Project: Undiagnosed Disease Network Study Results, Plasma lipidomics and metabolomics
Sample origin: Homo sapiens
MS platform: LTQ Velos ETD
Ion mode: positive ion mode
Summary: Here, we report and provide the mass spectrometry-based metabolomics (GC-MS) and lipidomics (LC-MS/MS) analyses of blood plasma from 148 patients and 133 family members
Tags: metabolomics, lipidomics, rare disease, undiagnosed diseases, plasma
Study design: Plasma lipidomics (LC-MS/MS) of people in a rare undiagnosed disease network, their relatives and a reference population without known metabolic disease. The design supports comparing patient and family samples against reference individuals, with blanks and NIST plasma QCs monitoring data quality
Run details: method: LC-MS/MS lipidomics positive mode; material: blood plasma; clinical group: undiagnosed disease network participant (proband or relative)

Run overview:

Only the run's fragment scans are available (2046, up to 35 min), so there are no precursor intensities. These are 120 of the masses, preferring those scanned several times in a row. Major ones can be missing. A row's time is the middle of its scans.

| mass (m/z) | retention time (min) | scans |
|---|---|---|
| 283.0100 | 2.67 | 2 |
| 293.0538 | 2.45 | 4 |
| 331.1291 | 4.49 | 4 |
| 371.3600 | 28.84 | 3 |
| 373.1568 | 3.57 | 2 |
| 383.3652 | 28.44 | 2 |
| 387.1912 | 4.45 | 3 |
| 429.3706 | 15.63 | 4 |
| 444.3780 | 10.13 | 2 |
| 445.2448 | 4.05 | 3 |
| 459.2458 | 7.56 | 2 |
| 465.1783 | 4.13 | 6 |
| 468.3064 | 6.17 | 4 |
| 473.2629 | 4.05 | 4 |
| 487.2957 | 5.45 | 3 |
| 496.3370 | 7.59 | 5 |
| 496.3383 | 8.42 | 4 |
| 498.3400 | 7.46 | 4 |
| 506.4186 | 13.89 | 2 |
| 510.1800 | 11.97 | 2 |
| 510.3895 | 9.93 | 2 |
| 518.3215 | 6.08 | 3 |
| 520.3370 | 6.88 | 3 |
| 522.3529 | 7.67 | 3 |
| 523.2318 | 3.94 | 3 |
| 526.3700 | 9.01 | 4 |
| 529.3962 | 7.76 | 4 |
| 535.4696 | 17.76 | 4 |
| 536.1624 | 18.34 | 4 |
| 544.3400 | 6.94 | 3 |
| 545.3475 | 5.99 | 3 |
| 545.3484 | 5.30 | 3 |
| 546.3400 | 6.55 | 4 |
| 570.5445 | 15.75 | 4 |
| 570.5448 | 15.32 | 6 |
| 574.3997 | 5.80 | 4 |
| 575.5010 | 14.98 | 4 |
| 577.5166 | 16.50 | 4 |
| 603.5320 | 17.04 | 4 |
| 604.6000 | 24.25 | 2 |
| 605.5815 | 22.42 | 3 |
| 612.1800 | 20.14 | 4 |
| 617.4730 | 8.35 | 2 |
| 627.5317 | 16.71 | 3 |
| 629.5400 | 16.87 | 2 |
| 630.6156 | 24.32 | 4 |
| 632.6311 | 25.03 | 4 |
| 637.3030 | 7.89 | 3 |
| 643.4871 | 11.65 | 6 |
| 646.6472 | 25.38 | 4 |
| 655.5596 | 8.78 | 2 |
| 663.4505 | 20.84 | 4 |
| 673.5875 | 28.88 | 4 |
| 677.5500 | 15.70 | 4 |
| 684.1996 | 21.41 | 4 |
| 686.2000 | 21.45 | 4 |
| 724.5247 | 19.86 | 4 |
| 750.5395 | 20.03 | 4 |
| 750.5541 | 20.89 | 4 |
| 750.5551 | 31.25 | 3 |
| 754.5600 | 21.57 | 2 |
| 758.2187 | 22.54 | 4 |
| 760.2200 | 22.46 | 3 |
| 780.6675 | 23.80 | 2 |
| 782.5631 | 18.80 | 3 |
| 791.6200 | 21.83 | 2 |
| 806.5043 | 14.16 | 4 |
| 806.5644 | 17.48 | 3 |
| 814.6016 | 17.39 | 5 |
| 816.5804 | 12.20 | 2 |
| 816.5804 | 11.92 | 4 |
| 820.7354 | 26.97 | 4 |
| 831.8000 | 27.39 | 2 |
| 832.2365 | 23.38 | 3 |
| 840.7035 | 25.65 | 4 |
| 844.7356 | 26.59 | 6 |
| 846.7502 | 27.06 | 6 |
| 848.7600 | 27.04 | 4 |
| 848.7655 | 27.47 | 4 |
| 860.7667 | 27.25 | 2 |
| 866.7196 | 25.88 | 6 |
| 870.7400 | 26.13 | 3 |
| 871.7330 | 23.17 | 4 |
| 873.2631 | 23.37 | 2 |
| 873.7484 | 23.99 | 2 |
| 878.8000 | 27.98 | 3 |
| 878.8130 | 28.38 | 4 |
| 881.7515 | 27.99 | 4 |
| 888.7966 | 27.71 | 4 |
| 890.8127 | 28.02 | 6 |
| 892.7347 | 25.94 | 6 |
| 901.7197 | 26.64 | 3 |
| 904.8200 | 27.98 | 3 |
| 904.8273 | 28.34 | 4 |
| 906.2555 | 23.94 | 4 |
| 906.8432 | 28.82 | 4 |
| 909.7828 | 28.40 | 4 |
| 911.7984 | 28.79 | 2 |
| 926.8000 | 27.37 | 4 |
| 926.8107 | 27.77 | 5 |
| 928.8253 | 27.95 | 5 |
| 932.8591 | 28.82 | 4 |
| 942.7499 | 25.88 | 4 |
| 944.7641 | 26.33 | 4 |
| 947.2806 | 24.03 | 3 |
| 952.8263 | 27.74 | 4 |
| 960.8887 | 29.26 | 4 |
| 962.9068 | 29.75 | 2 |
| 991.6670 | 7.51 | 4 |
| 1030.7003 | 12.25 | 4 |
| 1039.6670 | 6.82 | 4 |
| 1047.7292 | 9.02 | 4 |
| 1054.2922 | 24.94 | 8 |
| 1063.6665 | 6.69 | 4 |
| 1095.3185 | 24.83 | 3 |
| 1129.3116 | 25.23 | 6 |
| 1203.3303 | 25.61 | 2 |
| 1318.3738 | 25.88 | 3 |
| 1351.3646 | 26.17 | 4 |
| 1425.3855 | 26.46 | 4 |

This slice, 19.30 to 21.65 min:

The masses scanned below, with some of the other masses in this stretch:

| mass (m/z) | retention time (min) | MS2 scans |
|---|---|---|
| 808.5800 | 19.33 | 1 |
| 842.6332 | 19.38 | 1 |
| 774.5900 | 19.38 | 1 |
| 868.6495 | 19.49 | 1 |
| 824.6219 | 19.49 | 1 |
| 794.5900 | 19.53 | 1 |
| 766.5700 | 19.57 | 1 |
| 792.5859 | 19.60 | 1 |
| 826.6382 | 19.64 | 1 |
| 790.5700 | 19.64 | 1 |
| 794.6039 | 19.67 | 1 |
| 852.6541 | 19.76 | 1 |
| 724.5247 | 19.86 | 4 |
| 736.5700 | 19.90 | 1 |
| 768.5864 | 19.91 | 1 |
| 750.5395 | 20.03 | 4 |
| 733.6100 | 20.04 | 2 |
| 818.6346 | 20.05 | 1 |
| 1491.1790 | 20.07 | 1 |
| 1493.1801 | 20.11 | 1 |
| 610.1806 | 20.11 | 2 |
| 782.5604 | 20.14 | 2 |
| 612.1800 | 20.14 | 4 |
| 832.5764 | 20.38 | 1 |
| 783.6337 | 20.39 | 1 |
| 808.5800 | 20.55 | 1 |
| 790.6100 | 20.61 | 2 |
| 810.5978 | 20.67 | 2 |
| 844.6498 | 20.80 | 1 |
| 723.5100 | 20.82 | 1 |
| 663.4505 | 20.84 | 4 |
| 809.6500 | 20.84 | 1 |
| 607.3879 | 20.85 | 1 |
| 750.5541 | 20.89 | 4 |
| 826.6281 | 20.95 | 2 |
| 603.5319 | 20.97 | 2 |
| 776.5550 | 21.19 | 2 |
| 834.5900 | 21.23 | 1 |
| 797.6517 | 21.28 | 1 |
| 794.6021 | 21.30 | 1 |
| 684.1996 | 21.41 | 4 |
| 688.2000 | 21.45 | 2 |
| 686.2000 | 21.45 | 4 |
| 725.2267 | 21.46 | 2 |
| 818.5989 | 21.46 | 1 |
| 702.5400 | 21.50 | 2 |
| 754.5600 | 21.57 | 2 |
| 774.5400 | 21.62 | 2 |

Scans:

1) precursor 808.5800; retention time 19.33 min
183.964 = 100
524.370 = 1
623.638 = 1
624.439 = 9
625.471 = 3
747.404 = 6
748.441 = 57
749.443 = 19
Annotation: Tentatively the lipid PC 38:5 (C46H82NO8P, [M+H]+). (p = 0.65).
Annotated peaks: 183.964: C2H3NO7P+; 624.439: C35H63NO6P+

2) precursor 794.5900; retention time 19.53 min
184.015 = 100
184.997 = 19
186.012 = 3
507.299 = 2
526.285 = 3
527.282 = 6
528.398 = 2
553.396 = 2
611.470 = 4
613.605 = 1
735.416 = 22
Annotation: Ion formula probably C46H83NO7P+. What was isolated is the M+2 isotope of that ion. (p = 0.52)

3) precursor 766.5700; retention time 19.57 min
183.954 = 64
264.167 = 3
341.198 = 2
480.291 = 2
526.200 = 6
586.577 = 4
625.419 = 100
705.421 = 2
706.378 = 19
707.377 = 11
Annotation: Tentatively the lipid PC 36:3 (C44H82NO8P, [M+H-H2O]+). (p = 0.61).
Annotated peaks: 625.419: C35H62O7P+

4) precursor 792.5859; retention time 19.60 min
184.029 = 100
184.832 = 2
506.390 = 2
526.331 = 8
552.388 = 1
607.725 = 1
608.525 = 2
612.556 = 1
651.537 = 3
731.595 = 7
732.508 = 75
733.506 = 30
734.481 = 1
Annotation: Ion formula probably C46H83NO7P+.

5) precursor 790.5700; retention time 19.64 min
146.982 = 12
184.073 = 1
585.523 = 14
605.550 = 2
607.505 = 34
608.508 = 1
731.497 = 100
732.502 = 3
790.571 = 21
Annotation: C44H82NNaO7P+; most likely C44H82NO7P as [M+Na]+. No structure assigned. (p = 0.74).
Annotated peaks: 146.982: C2H5NaO4P+; 585.523: C39H69O3+; 731.497: C41H73NaO7P+ loss of C3H9N; 790.571: C44H82NNaO7P+ (precursor)

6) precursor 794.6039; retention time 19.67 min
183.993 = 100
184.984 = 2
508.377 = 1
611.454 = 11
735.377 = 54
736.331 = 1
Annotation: Ion formula probably C46H85NO7P+. This scan alone may not settle the call. (p = 0.54).
Annotated peaks: 183.993: C7H5O4P+•

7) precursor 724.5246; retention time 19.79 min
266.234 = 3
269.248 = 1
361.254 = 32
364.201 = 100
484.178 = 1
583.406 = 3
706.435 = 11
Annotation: Ion formula probably C41H75NO7P+. This scan alone may not settle the call. (p = 0.89).
Annotated peaks: 364.201: C20H31NO3P+

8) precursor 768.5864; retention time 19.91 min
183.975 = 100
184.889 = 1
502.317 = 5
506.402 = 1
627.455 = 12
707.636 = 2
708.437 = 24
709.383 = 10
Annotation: Ion formula probably C44H83NO7P+. This scan alone may not settle the call. Some main peaks are unassigned, so the spectrum may be mixed.

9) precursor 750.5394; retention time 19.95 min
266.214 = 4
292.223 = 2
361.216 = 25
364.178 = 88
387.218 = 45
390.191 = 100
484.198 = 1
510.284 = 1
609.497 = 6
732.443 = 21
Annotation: Ion formula probably C43H77NO7P+. This scan alone may not settle the call. (p = 0.68).
Annotated peaks: 361.216: C25H29O2+; 364.178: C20H29O4P+•; 387.218: C26H29NO2+•; 609.497: C37H70O4P+

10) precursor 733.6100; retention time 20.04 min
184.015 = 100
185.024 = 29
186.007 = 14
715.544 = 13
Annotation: Ion formula probably C41H84N2O6P+. What was isolated is the M+2 isotope of that ion. (p = 0.59)

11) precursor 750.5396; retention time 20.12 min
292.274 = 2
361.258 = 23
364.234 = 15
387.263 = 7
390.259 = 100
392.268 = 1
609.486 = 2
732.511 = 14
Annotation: Composition C43H77NO7P+; not identified further. This scan alone may not settle the call.

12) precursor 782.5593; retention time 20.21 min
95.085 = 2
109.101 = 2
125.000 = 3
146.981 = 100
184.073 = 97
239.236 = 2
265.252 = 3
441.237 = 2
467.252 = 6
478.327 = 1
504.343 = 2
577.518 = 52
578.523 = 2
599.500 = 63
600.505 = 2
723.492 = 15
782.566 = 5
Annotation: Composition C42H82NNaO8P+; not identified further. (p = 0.97). Class: Glycerophospholipids.
Annotated peaks: 146.981: C2H5NaO4P+; 467.252: C23H41NaO6P+; 577.518: C37H69O4+; 723.492: C39H73NaO8P+ loss of C3H9N; 782.566: C42H82NNaO8P+ (precursor)

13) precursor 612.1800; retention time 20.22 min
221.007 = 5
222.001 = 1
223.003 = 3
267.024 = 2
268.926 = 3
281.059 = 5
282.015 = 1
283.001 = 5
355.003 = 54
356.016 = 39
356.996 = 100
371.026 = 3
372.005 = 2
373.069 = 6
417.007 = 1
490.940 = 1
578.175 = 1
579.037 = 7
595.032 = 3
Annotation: Candidate ion formulas, none certain: C29H30N3O12+, score 0.12. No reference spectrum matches.

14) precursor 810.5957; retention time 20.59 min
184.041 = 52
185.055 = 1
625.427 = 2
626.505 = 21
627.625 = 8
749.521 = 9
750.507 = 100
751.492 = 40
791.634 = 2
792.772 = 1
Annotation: Composition C46H85NO8P+; not identified further. This scan alone may not settle the call. Some main peaks are unassigned, so the spectrum may be mixed.

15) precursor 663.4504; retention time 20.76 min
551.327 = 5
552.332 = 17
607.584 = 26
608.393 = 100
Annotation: Composition C42H64O4P+; not identified further. This scan alone may not settle the call.

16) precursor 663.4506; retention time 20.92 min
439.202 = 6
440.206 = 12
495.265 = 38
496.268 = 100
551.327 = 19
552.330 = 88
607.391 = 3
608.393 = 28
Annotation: [M+H]+ of C42H63O4P, probably Tris(2,4-di-tert-butylphenyl)phosphate, CC(C)(C)c1ccc(OP(=O)(Oc2ccc(C(C)(C)C)cc2C(C)(C)C)Oc2ccc(C(C)(C)C)cc2C(C)(C)C)c(C(C)(C)C)c1. Some main peaks are unassigned, so the spectrum may be mixed.

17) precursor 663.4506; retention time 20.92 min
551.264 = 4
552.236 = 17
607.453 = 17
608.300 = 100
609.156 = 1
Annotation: Composition C42H64O4P+; not identified further. This scan alone may not settle the call. Some main peaks are unassigned, so the spectrum may be mixed.

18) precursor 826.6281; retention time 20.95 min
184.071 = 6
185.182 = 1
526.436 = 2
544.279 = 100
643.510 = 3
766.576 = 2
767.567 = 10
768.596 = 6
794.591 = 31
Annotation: Ion formula probably C47H89NO8P+. Some main peaks are unassigned, so the spectrum may be mixed.

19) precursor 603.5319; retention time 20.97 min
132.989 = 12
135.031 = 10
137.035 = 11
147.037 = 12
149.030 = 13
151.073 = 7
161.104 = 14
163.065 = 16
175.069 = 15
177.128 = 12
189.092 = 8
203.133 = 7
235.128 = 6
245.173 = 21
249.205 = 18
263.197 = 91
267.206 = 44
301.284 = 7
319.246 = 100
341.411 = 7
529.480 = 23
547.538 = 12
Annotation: Composition C39H71O4+; not identified further. This scan alone may not settle the call. Some main peaks are unassigned, so the spectrum may be mixed.

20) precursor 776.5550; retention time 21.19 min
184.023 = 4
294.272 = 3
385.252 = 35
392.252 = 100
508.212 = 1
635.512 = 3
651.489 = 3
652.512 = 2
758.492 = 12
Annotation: Composition C45H79NO7P+; not identified further. This scan alone may not settle the call.

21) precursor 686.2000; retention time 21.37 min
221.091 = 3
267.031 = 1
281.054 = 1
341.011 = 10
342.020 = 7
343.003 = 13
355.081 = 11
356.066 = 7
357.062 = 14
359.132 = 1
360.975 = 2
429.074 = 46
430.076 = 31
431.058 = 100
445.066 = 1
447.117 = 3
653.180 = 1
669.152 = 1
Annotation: Likely siloxane background ion. This scan alone may not settle the call. (p = 0.93)

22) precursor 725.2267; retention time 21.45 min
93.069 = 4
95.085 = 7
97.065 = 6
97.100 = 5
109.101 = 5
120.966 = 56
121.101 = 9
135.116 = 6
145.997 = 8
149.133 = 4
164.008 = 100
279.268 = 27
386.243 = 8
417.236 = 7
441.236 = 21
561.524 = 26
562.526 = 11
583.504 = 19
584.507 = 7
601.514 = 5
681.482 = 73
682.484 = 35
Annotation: Ion formula probably C33H41O18+. This scan alone may not settle the call. Some main peaks are unassigned, so the spectrum may be mixed.

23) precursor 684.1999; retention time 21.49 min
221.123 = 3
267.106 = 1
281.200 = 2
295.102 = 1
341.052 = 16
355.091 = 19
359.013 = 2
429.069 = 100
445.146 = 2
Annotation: Likely siloxane background ion. This scan alone may not settle the call. (p = 0.93)

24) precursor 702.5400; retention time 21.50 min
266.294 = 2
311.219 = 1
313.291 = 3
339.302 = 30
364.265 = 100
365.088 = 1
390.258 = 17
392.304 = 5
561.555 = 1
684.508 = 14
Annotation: Composition C39H77NO7P+; not identified further. This scan alone may not settle the call.

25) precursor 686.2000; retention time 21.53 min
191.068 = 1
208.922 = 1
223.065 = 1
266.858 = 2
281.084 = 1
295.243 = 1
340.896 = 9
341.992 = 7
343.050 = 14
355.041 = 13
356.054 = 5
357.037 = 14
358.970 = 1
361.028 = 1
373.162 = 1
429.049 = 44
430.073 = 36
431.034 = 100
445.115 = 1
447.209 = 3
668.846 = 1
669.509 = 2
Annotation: Likely siloxane background ion. This scan alone may not settle the call. (p = 0.93)

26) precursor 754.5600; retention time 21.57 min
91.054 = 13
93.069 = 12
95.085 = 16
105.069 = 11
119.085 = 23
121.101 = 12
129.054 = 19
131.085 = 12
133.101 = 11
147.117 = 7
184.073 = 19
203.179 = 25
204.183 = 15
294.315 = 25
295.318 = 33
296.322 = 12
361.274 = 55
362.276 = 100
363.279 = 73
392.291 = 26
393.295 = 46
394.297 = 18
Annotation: Small ions: 133.101 C10H13+, 131.085 C10H11+, 129.054 C6H9O3+, 121.101 C9H13+, 119.085 C9H11+, 105.069 C8H9+, 95.085 C7H11+, 93.069 C7H9+, 91.054 C7H7+. Formula: undetermined. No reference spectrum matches.

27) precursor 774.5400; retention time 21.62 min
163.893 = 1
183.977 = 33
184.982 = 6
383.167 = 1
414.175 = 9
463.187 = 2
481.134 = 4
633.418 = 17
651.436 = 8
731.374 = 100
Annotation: Ion formula probably C43H78NNaO7P+. This scan alone may not settle the call. Some main peaks are unassigned, so the spectrum may be mixed.

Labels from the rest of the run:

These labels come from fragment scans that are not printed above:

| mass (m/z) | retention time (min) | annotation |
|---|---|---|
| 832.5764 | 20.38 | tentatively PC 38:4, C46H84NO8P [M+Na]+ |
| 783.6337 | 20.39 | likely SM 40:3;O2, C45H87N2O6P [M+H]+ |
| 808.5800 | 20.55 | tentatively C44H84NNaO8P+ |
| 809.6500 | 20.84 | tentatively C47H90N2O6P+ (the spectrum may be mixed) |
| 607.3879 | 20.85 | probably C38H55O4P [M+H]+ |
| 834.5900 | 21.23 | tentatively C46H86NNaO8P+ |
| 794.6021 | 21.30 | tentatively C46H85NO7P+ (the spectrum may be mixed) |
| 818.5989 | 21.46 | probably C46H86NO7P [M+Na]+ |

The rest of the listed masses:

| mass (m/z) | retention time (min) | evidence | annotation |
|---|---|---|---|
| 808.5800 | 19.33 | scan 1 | tentatively PC 38:5, C46H82NO8P [M+H]+ |
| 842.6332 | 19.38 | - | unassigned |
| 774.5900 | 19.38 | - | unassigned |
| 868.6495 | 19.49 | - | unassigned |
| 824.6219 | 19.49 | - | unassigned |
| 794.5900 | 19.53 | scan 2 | perhaps an isotope peak of C46H83NO7P+ |
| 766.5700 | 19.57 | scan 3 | tentatively PC 36:3, C44H82NO8P [M+H-H2O]+ |
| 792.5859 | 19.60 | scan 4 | tentatively C46H83NO7P+ |
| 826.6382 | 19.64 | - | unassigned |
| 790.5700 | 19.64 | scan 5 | probably C44H82NO7P [M+Na]+ |
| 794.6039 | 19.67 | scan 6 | tentatively C46H85NO7P+ |
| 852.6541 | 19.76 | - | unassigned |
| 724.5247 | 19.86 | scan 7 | tentatively C41H75NO7P+ |
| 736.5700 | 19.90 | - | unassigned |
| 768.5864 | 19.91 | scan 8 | tentatively C44H83NO7P+ (the spectrum may be mixed) |
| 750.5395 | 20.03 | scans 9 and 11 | tentatively C43H77NO7P+ |
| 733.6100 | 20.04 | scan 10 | perhaps an isotope peak of C41H84N2O6P+ |
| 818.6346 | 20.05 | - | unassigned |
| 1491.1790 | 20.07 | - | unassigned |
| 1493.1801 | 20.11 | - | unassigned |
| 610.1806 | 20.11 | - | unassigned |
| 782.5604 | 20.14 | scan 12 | C42H82NNaO8P+ |
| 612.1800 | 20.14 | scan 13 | unassigned |
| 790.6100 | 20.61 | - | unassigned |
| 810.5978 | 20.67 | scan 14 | probably C46H85NO8P+ (the spectrum may be mixed) |
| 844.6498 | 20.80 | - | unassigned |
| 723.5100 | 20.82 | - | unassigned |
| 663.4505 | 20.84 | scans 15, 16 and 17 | likely Tris(2,4-di-tert-butylphenyl)phosphate, C42H63O4P [M+H]+ (the spectrum may be mixed), usually a lab contaminant |
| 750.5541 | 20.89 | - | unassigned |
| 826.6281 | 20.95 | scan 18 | tentatively C47H89NO8P+ (the spectrum may be mixed) |
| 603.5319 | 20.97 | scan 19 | probably C39H71O4+ (the spectrum may be mixed) |
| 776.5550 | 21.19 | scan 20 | probably C45H79NO7P+ |
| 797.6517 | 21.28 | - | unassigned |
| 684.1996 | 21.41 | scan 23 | probably a siloxane background ion |
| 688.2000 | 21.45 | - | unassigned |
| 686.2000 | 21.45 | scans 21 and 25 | probably a siloxane background ion |
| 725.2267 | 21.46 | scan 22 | tentatively C33H41O18+ (the spectrum may be mixed) |
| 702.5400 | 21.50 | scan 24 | probably C39H77NO7P+ |
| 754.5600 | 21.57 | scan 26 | unassigned |
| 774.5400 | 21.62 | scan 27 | tentatively C43H78NNaO7P+ (the spectrum may be mixed) |